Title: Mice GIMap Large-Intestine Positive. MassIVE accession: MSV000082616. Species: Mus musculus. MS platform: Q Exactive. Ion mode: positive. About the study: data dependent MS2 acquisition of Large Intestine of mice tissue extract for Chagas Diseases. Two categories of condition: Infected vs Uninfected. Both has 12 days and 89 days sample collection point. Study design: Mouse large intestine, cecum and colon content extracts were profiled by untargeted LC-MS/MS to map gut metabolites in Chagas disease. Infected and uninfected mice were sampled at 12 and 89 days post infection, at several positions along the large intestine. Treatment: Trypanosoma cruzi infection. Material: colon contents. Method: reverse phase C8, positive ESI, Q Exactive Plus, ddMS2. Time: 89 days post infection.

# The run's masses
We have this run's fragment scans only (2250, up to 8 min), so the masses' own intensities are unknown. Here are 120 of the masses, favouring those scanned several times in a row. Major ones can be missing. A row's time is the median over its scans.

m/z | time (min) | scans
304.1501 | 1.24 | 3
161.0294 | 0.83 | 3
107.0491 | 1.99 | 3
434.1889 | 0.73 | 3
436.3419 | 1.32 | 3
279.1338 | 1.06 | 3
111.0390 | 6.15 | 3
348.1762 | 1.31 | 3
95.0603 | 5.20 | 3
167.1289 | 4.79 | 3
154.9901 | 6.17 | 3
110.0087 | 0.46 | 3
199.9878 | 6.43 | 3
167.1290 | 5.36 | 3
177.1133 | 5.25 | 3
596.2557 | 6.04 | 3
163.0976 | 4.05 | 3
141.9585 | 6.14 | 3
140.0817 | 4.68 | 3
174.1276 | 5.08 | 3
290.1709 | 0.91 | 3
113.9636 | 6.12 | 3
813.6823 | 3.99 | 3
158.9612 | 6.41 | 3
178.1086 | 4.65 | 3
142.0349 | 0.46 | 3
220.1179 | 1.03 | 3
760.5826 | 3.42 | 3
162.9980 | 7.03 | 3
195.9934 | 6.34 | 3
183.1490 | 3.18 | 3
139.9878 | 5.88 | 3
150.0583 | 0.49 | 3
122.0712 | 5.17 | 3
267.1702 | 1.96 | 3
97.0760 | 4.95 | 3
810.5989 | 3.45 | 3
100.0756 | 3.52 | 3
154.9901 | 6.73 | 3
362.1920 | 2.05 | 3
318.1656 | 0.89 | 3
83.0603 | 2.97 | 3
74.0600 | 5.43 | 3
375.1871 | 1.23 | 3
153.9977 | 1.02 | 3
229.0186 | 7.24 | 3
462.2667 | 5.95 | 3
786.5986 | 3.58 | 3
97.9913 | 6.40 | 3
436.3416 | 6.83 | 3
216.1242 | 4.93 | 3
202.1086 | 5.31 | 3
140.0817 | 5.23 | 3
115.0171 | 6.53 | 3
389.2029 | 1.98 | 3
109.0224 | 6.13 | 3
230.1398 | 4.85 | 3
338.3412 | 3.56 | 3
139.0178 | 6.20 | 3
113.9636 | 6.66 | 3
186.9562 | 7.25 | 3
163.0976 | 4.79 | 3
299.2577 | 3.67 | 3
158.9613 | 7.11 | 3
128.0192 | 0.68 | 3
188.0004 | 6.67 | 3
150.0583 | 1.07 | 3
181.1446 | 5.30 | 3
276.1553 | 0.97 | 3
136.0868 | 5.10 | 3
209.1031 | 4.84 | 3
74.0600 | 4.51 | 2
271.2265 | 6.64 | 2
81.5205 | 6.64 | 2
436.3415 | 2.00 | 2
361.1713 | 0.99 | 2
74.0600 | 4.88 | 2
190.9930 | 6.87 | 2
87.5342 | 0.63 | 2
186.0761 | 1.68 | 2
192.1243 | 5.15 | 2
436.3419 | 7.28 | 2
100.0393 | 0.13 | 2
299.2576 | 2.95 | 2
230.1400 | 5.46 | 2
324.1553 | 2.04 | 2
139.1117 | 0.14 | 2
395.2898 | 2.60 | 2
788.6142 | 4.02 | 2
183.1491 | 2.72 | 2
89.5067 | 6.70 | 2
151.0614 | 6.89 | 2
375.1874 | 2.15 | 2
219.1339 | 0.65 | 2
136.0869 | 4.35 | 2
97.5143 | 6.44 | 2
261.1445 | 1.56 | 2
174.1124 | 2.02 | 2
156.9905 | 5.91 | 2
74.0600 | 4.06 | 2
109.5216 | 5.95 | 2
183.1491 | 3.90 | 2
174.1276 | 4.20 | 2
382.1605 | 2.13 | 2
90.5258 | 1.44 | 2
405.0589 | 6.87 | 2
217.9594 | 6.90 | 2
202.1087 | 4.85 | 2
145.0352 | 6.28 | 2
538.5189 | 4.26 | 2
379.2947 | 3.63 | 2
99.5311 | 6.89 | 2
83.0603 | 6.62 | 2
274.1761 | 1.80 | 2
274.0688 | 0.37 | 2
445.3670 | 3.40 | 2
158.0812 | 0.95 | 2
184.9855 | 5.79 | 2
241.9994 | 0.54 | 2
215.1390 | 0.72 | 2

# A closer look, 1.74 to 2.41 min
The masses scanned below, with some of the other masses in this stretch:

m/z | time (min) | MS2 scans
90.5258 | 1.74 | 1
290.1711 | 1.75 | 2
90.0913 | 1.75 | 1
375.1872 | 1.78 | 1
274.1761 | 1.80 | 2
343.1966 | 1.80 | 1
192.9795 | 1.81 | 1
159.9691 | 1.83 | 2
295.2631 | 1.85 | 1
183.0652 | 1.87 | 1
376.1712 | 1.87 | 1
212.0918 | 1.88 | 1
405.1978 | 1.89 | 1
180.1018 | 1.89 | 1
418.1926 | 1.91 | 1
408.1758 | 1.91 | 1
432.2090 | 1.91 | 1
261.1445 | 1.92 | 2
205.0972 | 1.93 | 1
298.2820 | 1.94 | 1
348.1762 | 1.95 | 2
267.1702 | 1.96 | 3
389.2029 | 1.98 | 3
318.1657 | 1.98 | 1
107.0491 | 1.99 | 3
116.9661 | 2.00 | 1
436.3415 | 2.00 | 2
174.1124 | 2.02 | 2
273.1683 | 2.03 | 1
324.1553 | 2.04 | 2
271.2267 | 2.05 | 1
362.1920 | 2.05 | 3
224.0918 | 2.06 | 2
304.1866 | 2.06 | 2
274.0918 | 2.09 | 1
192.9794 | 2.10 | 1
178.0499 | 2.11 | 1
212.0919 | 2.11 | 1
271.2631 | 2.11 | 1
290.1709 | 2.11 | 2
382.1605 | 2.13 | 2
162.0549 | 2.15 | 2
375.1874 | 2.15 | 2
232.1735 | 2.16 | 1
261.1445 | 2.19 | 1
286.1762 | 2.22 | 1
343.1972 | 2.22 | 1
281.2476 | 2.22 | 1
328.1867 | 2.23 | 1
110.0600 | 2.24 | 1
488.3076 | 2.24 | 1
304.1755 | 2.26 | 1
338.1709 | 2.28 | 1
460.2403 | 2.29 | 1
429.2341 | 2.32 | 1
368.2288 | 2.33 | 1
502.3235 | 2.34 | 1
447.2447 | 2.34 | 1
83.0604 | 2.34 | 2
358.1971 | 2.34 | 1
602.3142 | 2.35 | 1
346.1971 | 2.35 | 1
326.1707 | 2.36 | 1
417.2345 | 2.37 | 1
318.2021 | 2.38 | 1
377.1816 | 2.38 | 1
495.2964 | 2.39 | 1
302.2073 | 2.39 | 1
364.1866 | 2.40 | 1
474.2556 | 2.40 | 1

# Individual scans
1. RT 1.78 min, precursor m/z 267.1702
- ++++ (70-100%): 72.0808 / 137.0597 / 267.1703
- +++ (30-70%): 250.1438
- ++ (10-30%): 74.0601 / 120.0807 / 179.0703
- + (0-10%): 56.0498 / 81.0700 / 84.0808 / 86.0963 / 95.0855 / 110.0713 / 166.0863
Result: The ion is C14H23N2O3+.
Peaks:
56.0498: C3H6N+
72.0808: C4H10N+
74.0601: C3H8NO+
84.0808: C5H10N+
86.0963: C5H12N+
120.0807: C8H10N+
137.0597: C8H9O2+
166.0863: C9H12NO2+
179.0703: C10H11O3+
250.1438: C14H20NO3+
267.1703: C14H23N2O3+ precursor

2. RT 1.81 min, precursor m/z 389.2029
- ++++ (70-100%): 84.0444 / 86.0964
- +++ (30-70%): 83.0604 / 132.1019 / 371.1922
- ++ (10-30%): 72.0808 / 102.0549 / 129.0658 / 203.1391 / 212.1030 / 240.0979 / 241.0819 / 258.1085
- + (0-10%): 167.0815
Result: Ion C16H29N4O7+, likely [M+H]+ of C16H28N4O7; structure open.
Peaks:
72.0808: C4H10N+
83.0604: C4H7N2+
84.0444: C4H6NO+
86.0964: C5H12N+
102.0549: C4H8NO2+
129.0658: C5H9N2O2+
132.1019: C6H14NO2+
167.0815: C8H11N2O2+
203.1391: C9H19N2O3+
212.1030: C9H14N3O3+
240.0979: C10H14N3O4+
241.0819: C10H13N2O5+
258.1085: C10H16N3O5+
371.1922: C16H27N4O6+
Chance of each structure for C16H28N4O7 [M+H]+:
Gln-Glu-Leu, CC(C)CC(NC(=O)C(CCC(=O)O)NC(=O)C(N)CCC(N)=O)C(=O)O 0.34
Gln-Glu-Ile, CCC(C)C(NC(=O)C(CCC(=O)O)NC(=O)C(N)CCC(N)=O)C(=O)O 0.09
Glu-Gln-Leu, CC(C)CC(NC(=O)C(CCC(N)=O)NC(=O)C(N)CCC(=O)O)C(=O)O 0.08
other 0.49

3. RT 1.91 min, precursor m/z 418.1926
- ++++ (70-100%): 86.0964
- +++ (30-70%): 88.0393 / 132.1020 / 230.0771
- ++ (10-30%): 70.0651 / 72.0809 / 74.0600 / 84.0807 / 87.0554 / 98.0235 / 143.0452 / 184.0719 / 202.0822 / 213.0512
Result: Ion C16H28N5O8+, likely [M+H]+ of C16H27N5O8; structure open.
Peaks:
70.0651: C4H8N+
72.0809: C4H10N+
74.0600: C3H8NO+
84.0807: C5H10N+
86.0964: C5H12N+
87.0554: C3H7N2O+
88.0393: C3H6NO2+
98.0235: C4H4NO2+
132.1020: C6H14NO2+
143.0452: C5H7N2O3+
184.0719: C7H10N3O3+
202.0822: C7H12N3O4+
213.0512: C8H9N2O5+
230.0771: C8H12N3O5+
Chance of each structure for C16H27N5O8 [M+H]+:
CC(C)CC(NC(=O)CNC(=O)C(CC(=O)O)NC(=O)C(N)CC(N)=O)C(=O)O (in silico) 0.15
CCC(C)C(NC(=O)CNC(=O)C(CC(=O)O)NC(=O)C(N)CC(N)=O)C(=O)O (in silico) 0.05
other 0.80

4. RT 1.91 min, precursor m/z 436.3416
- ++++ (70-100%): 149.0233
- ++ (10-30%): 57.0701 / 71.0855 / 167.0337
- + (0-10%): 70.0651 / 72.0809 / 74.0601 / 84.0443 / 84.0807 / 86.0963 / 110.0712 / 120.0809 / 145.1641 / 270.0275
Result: Ion C26H46NO4+, likely [M+NH4]+ of C26H42O4; structure open.
Peaks:
57.0701: C4H9+
71.0855: C5H11+
149.0233: C8H5O3+
167.0337: C8H7O4+

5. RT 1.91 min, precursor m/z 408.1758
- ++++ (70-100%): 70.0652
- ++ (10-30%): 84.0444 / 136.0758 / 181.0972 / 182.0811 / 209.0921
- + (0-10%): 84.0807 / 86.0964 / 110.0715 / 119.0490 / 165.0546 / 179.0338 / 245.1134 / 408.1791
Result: [M+H]+ of C19H25N3O7; a weak lead is Glu-Pro-Tyr, NC(CCC(=O)O)C(=O)N1CCCC1C(=O)NC(Cc1ccc(O)cc1)C(=O)O or something close to it.
Peaks:
70.0652: C4H8N+
84.0444: C4H6NO+
84.0807: C5H10N+
136.0758: C8H10NO+
165.0546: C9H9O3+
179.0338: C9H7O4+
181.0972: C9H13N2O2+
182.0811: C9H12NO3+
209.0921: C10H13N2O3+
245.1134: C10H17N2O5+
408.1791: C19H26N3O7+ precursor

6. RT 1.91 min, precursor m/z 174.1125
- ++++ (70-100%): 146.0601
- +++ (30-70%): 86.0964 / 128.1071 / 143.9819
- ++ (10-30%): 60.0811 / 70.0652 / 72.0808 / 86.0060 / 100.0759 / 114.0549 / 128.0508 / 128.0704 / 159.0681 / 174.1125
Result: Ion C8H16NO3+, likely [M+H]+ of C8H15NO3; structure open.

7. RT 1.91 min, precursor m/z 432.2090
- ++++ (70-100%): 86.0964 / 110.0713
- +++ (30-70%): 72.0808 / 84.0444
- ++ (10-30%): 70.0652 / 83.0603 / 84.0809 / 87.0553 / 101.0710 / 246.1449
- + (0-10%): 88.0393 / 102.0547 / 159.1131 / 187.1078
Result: Ion C17H30N5O8+, likely [M+H]+ of C17H29N5O8; structure open.
Peaks:
70.0652: C4H8N+
72.0808: C4H10N+
83.0603: C4H7N2+
84.0444: C4H6NO+
84.0809: C5H10N+
86.0964: C5H12N+
87.0553: C3H7N2O+
88.0393: C3H6NO2+
101.0710: C4H9N2O+
102.0547: C4H8NO2+
110.0713: C5H8N3+
159.1131: C7H15N2O2+
187.1078: C8H15N2O3+
246.1449: C10H20N3O4+

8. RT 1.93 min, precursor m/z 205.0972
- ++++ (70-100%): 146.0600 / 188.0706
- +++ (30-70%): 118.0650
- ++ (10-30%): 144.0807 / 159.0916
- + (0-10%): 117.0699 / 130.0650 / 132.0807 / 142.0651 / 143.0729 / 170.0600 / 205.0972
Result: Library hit: Tryptophan; C11H12N2O2; [M+H]+; NC(Cc1c[nH]c2ccccc12)C(=O)O. Stereochemistry is not determined.
Peaks:
117.0699: C9H9+
118.0650: C8H8N+
130.0650: C9H8N+ indolylmethyl (quinolinium)
132.0807: C9H10N+
142.0651: C10H8N+
144.0807: C10H10N+
146.0600: C9H8NO+
159.0916: C10H11N2+ tryptophan immonium
170.0600: C11H8NO+
188.0706: C11H10NO2+
205.0972: C11H13N2O2+ precursor

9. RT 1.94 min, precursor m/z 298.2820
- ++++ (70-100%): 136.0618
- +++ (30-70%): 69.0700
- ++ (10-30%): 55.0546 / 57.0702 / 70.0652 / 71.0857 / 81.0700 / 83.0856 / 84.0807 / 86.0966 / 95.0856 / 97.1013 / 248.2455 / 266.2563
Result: Neutral losses: CH4O to 266.2563. Low-mass fragments fit 97.1013 C7H13+, 95.0856 C7H11+, 86.0966 C5H12N+, 84.0807 C5H10N+, 83.0856 C6H11+, 81.0700 C6H9+, 71.0857 C5H11+, 70.0652 C4H8N+, 69.0700 C5H9+, 57.0702 C4H9+, 55.0546 C4H7+. Commonly read as 70.0652 (proline immonium), though other structures fit.

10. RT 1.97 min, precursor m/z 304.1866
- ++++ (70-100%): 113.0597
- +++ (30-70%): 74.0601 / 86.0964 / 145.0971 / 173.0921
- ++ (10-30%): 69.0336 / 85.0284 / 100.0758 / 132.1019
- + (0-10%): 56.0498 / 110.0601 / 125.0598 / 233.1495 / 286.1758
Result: Ion C13H26N3O5+, likely [M+H]+ of C13H25N3O5; structure open.
Peaks:
56.0498: C3H6N+
69.0336: C4H5O+
74.0601: C3H8NO+
85.0284: C4H5O2+
86.0964: C5H12N+
100.0758: C5H10NO+
110.0601: C6H8NO+
113.0597: C6H9O2+
125.0598: C7H9O2+
132.1019: C6H14NO2+
145.0971: C6H13N2O2+
173.0921: C7H13N2O3+
233.1495: C10H21N2O4+
286.1758: C13H24N3O4+
Chance of each structure for C13H25N3O5 [M+H]+:
Thr-Ala-Ile, CCC(C)C(NC(=O)C(C)NC(=O)C(N)C(C)O)C(=O)O 0.23
Ala-Thr-Ile, CCC(C)C(NC(=O)C(NC(=O)C(C)N)C(C)O)C(=O)O 0.03
other 0.74

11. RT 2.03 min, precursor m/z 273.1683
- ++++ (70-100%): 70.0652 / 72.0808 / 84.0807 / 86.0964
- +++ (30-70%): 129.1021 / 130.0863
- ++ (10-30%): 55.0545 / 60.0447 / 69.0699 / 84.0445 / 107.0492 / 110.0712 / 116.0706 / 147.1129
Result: Low-mass fragments fit 129.1021 C6H13N2O+, 110.0712 C5H8N3+, 86.0964 C5H12N+, 84.0807 C5H10N+, 84.0445 C4H6NO+, 72.0808 C4H10N+, 70.0652 C4H8N+, 69.0699 C5H9+, 60.0447 C2H6NO+, 55.0545 C4H7+. Commonly read as 86.0964 (leucine or isoleucine immonium), 84.0807 (lysine or pipecolate immonium), 84.0445 (glutamate or glutamine fragment), though other structures fit.

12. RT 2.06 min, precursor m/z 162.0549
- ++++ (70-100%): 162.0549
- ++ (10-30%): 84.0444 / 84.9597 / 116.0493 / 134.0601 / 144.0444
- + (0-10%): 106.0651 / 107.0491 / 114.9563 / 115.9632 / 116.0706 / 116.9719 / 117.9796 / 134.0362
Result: The ion is C9H8NO2+.

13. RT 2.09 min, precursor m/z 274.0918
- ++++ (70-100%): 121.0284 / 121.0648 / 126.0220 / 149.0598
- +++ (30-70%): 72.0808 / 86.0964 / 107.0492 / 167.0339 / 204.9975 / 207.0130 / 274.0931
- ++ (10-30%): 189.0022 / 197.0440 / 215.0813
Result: Ion C11H16NO7+, likely [M+H-2H2O]+ of C11H19NO9; structure open. A better scan would help confirm this.
Peaks:
72.0808: C4H10N+
86.0964: C5H12N+
107.0492: C7H7O+
121.0284: C7H5O2+
121.0648: C8H9O+
149.0598: C9H9O2+
167.0339: C8H7O4+
189.0022: C6H5O7+
197.0440: C9H9O5+
274.0931: C11H16NO7+ precursor

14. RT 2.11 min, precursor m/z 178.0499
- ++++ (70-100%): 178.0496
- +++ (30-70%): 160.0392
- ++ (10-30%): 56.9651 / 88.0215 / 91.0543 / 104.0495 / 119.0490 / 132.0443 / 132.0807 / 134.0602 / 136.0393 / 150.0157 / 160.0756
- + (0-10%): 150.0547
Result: The ion is C9H8NO3+.
Peaks:
91.0543: C7H7+
104.0495: C7H6N+
119.0490: C8H7O+
132.0443: C8H6NO+
134.0602: C8H8NO+
136.0393: C7H6NO2+
150.0547: C8H8NO2+
160.0392: C9H6NO2+
178.0496: C9H8NO3+ precursor
Chance of each structure:
N-Acetyl Mesalazine, CC(=O)Nc1ccc(O)c(C(=O)O)c1 as [M+H-H2O]+ 0.06
2-hydroxy-1H-indole-3-carboxylic acid, O=C(O)c1c(O)[nH]c2ccccc12 as [M+H]+ 0.05
Dermadin, [C-]#[N+]C1=CC2OC2(C=CC(=O)O)C1 as [M+H]+ 0.04
other 0.85

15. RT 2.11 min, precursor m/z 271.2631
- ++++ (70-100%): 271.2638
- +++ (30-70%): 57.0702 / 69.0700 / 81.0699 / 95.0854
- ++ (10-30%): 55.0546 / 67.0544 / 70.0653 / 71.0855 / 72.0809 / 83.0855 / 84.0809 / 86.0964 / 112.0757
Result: Low-mass fragments fit 83.0855 C6H11+, 71.0855 C5H11+, 70.0653 C4H8N+, 69.0700 C5H9+, 67.0544 C5H7+, 57.0702 C4H9+, 55.0546 C4H7+. Commonly read as 70.0653 (proline immonium), though other structures fit.

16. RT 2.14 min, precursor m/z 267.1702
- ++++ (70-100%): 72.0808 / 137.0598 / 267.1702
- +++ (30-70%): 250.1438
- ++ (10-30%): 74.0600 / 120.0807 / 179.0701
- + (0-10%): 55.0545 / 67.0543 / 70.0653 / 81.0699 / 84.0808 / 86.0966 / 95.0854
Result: The ion is C14H23N2O3+.
Peaks:
55.0545: C4H7+
67.0543: C5H7+
70.0653: C4H8N+
72.0808: C4H10N+
74.0600: C3H8NO+
81.0699: C6H9+
84.0808: C5H10N+
86.0966: C5H12N+
95.0854: C7H11+
120.0807: C8H10N+
137.0598: C8H9O2+
179.0701: C10H11O3+
250.1438: C14H20NO3+
267.1702: C14H23N2O3+ precursor

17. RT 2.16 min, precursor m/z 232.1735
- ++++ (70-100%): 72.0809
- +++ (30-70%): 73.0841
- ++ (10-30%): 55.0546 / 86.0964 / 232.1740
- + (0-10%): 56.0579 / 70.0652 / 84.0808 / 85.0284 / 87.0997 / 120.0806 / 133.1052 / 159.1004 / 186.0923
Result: Ion C11H23N2O3+, likely [M+H]+ of C11H22N2O3; structure open. The selected precursor is its M+1 isotope peak.

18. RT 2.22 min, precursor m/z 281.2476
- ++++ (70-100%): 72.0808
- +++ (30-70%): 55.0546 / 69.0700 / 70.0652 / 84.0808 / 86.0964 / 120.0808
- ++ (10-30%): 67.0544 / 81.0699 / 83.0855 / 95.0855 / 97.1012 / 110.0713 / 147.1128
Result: Low-mass fragments fit 97.1012 C7H13+, 95.0855 C7H11+, 83.0855 C6H11+, 81.0699 C6H9+, 72.0808 C4H10N+, 70.0652 C4H8N+, 69.0700 C5H9+, 67.0544 C5H7+, 55.0546 C4H7+. Commonly read as 70.0652 (proline immonium), though other structures fit.

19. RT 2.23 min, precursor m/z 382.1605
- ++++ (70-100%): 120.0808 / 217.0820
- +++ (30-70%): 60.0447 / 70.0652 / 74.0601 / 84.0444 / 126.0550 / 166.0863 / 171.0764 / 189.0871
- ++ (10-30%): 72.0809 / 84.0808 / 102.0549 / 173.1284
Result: Ion C17H24N3O7+, likely [M+H]+ of C17H23N3O7; structure open.
Peaks:
60.0447: C2H6NO+
70.0652: C4H8N+
72.0809: C4H10N+
74.0601: C3H8NO+
84.0444: C4H6NO+
84.0808: C5H10N+
102.0549: C4H8NO2+
120.0808: C8H10N+
126.0550: C6H8NO2+
166.0863: C9H12NO2+
171.0764: C7H11N2O3+
173.1284: C8H17N2O2+
189.0871: C7H13N2O4+
217.0820: C8H13N2O5+
Chance of each structure for C17H23N3O7 [M+H]+:
Thr-Asp-Phe, CC(O)C(N)C(=O)NC(CC(=O)O)C(=O)NC(Cc1ccccc1)C(=O)O 0.11
Asp-Thr-Phe, CC(O)C(NC(=O)C(N)CC(=O)O)C(=O)NC(Cc1ccccc1)C(=O)O 0.07
Glu-Ser-Phe, NC(CCC(=O)O)C(=O)NC(CO)C(=O)NC(Cc1ccccc1)C(=O)O 0.03
other 0.79

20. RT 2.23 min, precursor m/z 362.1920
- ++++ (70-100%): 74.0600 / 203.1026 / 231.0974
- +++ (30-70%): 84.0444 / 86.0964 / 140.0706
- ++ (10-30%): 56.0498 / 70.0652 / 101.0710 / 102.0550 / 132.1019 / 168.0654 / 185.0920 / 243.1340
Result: Ion C15H28N3O7+, likely [M+H]+ of C15H27N3O7; structure open.
Peaks:
56.0498: C3H6N+
70.0652: C4H8N+
74.0600: C3H8NO+
84.0444: C4H6NO+
86.0964: C5H12N+
101.0710: C4H9N2O+
102.0550: C4H8NO2+
132.1019: C6H14NO2+
140.0706: C7H10NO2+
168.0654: C8H10NO3+
185.0920: C8H13N2O3+
203.1026: C8H15N2O4+
231.0974: C9H15N2O5+
243.1340: C11H19N2O4+
Chance of each structure for C15H27N3O7 [M+H]+:
Thr-Glu-Leu, CC(C)CC(NC(=O)C(CCC(=O)O)NC(=O)C(N)C(C)O)C(=O)O 0.25
Thr-Glu-Ile, CCC(C)C(NC(=O)C(CCC(=O)O)NC(=O)C(N)C(C)O)C(=O)O 0.09
other 0.66

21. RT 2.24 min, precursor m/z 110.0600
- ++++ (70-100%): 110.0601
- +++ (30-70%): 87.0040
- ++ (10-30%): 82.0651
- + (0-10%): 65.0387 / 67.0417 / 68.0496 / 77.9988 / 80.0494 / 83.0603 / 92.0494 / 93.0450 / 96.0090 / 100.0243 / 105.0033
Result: Tentative composition C6H8NO+.

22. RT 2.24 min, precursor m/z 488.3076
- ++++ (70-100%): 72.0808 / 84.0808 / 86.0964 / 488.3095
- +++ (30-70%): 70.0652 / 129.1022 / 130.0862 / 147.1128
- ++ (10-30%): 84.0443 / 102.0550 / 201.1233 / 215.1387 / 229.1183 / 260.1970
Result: Ion C22H42N5O7+, likely [M+H]+ of C22H41N5O7; structure open.
Peaks:
70.0652: C4H8N+
72.0808: C4H10N+
84.0443: C4H6NO+
84.0808: C5H10N+
86.0964: C5H12N+
102.0550: C4H8NO2+
129.1022: C6H13N2O+
130.0862: C6H12NO2+
147.1128: C6H15N2O2+
201.1233: C9H17N2O3+
215.1387: C10H19N2O3+
229.1183: C10H17N2O4+
260.1970: C12H26N3O3+
488.3095: C22H42N5O7+ precursor

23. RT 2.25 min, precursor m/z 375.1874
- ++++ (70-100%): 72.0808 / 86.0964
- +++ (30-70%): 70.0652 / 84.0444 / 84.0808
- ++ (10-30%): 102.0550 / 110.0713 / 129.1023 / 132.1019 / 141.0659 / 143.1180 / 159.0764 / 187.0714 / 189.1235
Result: Ion C15H27N4O7+, likely [M+H]+ of C15H26N4O7; structure open.
Peaks:
70.0652: C4H8N+
72.0808: C4H10N+
84.0444: C4H6NO+
84.0808: C5H10N+
86.0964: C5H12N+
102.0550: C4H8NO2+
110.0713: C5H8N3+
129.1023: C6H13N2O+
132.1019: C6H14NO2+
141.0659: C6H9N2O2+
143.1180: C7H15N2O+
159.0764: C6H11N2O3+
187.0714: C7H11N2O4+
189.1235: C8H17N2O3+
Chance of each structure for C15H26N4O7 [M+H]+:
Gln-Asp-Ile, CCC(C)C(NC(=O)C(CC(=O)O)NC(=O)C(N)CCC(N)=O)C(=O)O 0.07
Asn-Glu-Ile, CCC(C)C(NC(=O)C(CCC(=O)O)NC(=O)C(N)CC(N)=O)C(=O)O 0.03
other 0.90

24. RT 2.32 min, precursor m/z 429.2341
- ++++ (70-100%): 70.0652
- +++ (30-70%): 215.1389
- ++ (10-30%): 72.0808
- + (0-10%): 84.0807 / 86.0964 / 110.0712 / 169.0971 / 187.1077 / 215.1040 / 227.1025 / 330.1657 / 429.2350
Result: Ion C19H33N4O7+, likely [M+H]+ of C19H32N4O7; structure open.
Peaks:
70.0652: C4H8N+
72.0808: C4H10N+
86.0964: C5H12N+
215.1389: C10H19N2O3+
429.2350: C19H33N4O7+ precursor
Chance of each structure for C19H32N4O7 [M+H]+:
CC(C)C(N)C(=O)NC(CC(=O)O)C(=O)N1CCCC1C(=O)NC(C(=O)O)C(C)C (in silico) 0.22
other 0.78

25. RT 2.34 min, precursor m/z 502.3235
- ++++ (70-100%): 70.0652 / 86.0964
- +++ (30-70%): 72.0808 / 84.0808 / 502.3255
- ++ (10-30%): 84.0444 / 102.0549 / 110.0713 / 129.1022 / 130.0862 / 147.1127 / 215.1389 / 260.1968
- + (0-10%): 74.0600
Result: The ion is C23H44N5O7+.
Peaks:
70.0652: C4H8N+
72.0808: C4H10N+
74.0600: C3H8NO+
84.0444: C4H6NO+
84.0808: C5H10N+
86.0964: C5H12N+
102.0549: C4H8NO2+
110.0713: C5H8N3+
129.1022: C6H13N2O+
130.0862: C6H12NO2+
147.1127: C6H15N2O2+
215.1389: C10H19N2O3+
260.1968: C12H26N3O3+
502.3255: C23H44N5O7+ precursor

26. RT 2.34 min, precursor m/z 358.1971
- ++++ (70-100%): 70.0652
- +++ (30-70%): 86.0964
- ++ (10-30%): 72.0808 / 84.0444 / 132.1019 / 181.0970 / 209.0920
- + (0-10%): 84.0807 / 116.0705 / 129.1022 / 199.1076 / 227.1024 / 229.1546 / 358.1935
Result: Ion C16H28N3O6+, likely [M+H]+ of C16H27N3O6; structure open.
Peaks:
70.0652: C4H8N+
72.0808: C4H10N+
84.0444: C4H6NO+
84.0807: C5H10N+
86.0964: C5H12N+
116.0705: C5H10NO2+
132.1019: C6H14NO2+
181.0970: C9H13N2O2+
199.1076: C9H15N2O3+
209.0920: C10H13N2O3+
227.1024: C10H15N2O4+
229.1546: C11H21N2O3+
358.1935: C16H28N3O6+ precursor
Chance of each structure for C16H27N3O6 [M+H]+:
Glu-Pro-Ile, CCC(C)C(NC(=O)C1CCCN1C(=O)C(N)CCC(=O)O)C(=O)O 0.15
Glu-Pro-Leu, CC(C)CC(NC(=O)C1CCCN1C(=O)C(N)CCC(=O)O)C(=O)O 0.08
Glu-Ile-Pro, CCC(C)C(NC(=O)C(N)CCC(=O)O)C(=O)N1CCCC1C(=O)O 0.06
other 0.71

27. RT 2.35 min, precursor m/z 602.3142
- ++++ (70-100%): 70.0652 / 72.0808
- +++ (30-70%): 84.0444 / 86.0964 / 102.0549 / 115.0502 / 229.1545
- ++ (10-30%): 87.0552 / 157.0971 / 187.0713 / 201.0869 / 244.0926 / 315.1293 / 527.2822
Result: Ion C25H44N7O10+, likely [M+H]+ of C25H43N7O10; structure open. Class: Polypeptides.
Peaks:
70.0652: C4H8N+
72.0808: C4H10N+
84.0444: C4H6NO+
86.0964: C5H12N+
87.0552: C3H7N2O+
102.0549: C4H8NO2+
115.0502: C4H7N2O2+
157.0971: C7H13N2O2+
187.0713: C7H11N2O4+
201.0869: C8H13N2O4+
229.1545: C11H21N2O3+
244.0926: C9H14N3O5+
527.2822: C23H39N6O8+

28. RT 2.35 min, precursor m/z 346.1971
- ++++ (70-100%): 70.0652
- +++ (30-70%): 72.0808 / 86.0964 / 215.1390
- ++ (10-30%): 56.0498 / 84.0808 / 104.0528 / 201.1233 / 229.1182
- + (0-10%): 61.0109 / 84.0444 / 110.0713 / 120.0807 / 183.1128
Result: Ion C15H28N3O6+, likely [M+H]+ of C15H27N3O6; structure open.
Peaks:
56.0498: C3H6N+
70.0652: C4H8N+
72.0808: C4H10N+
84.0444: C4H6NO+
84.0808: C5H10N+
86.0964: C5H12N+
110.0713: C5H8N3+
120.0807: C8H10N+
183.1128: C9H15N2O2+
201.1233: C9H17N2O3+
215.1390: C10H19N2O3+
229.1182: C10H17N2O4+

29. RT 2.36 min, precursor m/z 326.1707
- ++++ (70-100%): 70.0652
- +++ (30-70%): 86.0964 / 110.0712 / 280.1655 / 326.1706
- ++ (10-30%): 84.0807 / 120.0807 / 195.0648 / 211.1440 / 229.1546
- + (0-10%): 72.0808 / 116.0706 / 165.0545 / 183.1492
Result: Tentative composition C15H24N3O5+. Possibly formed in the source.
Peaks:
70.0652: C4H8N+
72.0808: C4H10N+
84.0807: C5H10N+
86.0964: C5H12N+
110.0712: C5H8N3+
116.0706: C5H10NO2+
120.0807: C8H10N+
165.0545: C9H9O3+
183.1492: C10H19N2O+
195.0648: C10H11O4+
211.1440: C11H19N2O2+
229.1546: C11H21N2O3+
280.1655: C14H22N3O3+
326.1706: C15H24N3O5+ precursor

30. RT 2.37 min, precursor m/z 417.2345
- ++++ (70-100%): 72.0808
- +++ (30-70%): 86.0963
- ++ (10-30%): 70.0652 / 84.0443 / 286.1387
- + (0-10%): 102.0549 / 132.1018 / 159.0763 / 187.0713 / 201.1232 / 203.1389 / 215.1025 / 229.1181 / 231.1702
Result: Ion C18H33N4O7+, likely [M+H]+ of C18H32N4O7; structure open.
Peaks:
70.0652: C4H8N+
72.0808: C4H10N+
84.0443: C4H6NO+
86.0963: C5H12N+
102.0549: C4H8NO2+
132.1018: C6H14NO2+
159.0763: C6H11N2O3+
187.0713: C7H11N2O4+
201.1232: C9H17N2O3+
203.1389: C9H19N2O3+
215.1025: C9H15N2O4+
229.1181: C10H17N2O4+
231.1702: C11H23N2O3+
286.1387: C12H20N3O5+

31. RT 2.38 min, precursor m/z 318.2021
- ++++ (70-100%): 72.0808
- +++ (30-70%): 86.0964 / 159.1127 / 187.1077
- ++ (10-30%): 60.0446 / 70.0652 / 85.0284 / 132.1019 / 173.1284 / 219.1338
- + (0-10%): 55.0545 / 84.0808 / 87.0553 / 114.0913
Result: Ion C14H28N3O5+, likely [M+H]+ of C14H27N3O5; structure open.
Peaks:
55.0545: C4H7+
60.0446: C2H6NO+
70.0652: C4H8N+
72.0808: C4H10N+
84.0808: C5H10N+
85.0284: C4H5O2+
86.0964: C5H12N+
87.0553: C3H7N2O+
114.0913: C6H12NO+
132.1019: C6H14NO2+
159.1127: C7H15N2O2+
173.1284: C8H17N2O2+
187.1077: C8H15N2O3+
219.1338: C9H19N2O4+

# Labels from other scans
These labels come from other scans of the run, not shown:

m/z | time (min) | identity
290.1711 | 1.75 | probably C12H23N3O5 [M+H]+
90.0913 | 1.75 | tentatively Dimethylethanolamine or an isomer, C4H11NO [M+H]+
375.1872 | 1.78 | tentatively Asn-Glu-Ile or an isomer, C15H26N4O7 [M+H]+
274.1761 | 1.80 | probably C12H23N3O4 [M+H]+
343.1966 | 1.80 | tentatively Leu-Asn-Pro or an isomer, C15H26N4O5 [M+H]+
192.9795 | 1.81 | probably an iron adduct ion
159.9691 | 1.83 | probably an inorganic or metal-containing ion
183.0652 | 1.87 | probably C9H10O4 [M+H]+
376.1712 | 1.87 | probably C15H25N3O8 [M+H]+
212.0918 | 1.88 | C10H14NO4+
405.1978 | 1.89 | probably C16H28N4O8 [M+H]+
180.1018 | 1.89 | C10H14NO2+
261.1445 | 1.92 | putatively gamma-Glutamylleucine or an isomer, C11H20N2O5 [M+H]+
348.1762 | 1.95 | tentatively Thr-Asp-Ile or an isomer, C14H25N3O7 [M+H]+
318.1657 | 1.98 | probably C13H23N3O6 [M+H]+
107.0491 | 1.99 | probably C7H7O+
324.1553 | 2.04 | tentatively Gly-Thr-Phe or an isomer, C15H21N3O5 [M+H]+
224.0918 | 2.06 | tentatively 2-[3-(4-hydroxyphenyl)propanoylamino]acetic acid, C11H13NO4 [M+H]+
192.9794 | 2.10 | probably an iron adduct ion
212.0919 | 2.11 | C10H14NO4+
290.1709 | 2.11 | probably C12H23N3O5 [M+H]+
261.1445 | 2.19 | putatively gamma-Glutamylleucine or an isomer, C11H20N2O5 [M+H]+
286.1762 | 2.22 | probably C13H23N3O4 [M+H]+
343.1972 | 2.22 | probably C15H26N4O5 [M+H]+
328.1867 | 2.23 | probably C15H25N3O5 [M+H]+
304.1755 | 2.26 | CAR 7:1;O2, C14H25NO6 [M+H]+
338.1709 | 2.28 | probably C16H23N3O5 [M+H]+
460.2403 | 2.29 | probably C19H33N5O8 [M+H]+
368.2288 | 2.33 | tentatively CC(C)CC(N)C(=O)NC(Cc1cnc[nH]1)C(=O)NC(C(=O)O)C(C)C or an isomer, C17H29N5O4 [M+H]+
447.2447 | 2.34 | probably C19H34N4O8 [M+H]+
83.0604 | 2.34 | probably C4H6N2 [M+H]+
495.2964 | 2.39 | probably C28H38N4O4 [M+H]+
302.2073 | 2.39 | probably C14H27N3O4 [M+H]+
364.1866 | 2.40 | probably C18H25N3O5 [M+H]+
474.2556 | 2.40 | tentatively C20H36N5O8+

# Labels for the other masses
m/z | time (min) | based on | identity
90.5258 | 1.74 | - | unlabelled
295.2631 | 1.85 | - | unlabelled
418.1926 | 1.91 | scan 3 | probably C16H27N5O8 [M+H]+
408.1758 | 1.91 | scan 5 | tentatively Glu-Pro-Tyr or an isomer, C19H25N3O7 [M+H]+
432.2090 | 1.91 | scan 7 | probably C17H29N5O8 [M+H]+
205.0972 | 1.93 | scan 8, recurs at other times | putatively Tryptophan, C11H12N2O2 [M+H]+ (perhaps background, or a peak's tail)
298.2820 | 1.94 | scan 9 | unlabelled
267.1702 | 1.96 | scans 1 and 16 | C14H23N2O3+
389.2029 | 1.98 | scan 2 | probably C16H28N4O7 [M+H]+
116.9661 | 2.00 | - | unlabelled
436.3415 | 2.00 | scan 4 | probably C26H42O4 [M+NH4]+
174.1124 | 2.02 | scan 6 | probably C8H15NO3 [M+H]+
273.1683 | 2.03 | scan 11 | unlabelled
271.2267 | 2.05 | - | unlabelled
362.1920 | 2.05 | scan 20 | probably C15H27N3O7 [M+H]+
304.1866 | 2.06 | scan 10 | probably C13H25N3O5 [M+H]+
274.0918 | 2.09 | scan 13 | probably C11H19NO9 [M+H-2H2O]+
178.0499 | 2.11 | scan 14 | C9H8NO3+
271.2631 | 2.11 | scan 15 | unlabelled
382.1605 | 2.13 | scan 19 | probably C17H23N3O7 [M+H]+
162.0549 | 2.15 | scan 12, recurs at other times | probably C9H8NO2+ (perhaps background, or a peak's tail)
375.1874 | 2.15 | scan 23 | probably C15H26N4O7 [M+H]+
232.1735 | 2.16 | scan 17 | perhaps an isotope peak of C11H23N2O3+
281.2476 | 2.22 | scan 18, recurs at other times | unlabelled (perhaps background, or a peak's tail)
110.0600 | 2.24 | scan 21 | tentatively C6H8NO+
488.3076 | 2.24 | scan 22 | probably C22H41N5O7 [M+H]+
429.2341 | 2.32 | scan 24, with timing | probably [M+H-H2O]+ of the molecule that gives 447.2447 (C19H34N4O8)
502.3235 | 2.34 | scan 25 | C23H44N5O7+
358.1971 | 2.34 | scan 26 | probably C16H27N3O6 [M+H]+
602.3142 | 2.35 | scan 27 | probably C25H43N7O10 [M+H]+
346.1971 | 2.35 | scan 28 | probably C15H27N3O6 [M+H]+
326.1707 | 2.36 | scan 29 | tentatively C15H24N3O5+
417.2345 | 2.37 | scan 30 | probably C18H32N4O7 [M+H]+
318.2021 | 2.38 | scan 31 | probably C14H27N3O5 [M+H]+
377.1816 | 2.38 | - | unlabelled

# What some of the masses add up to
- At 2.34 min, 2 masses probably come from one molecule, C19H34N4O8: 447.2447 [M+H]+ and 429.2341 [M+H-H2O]+.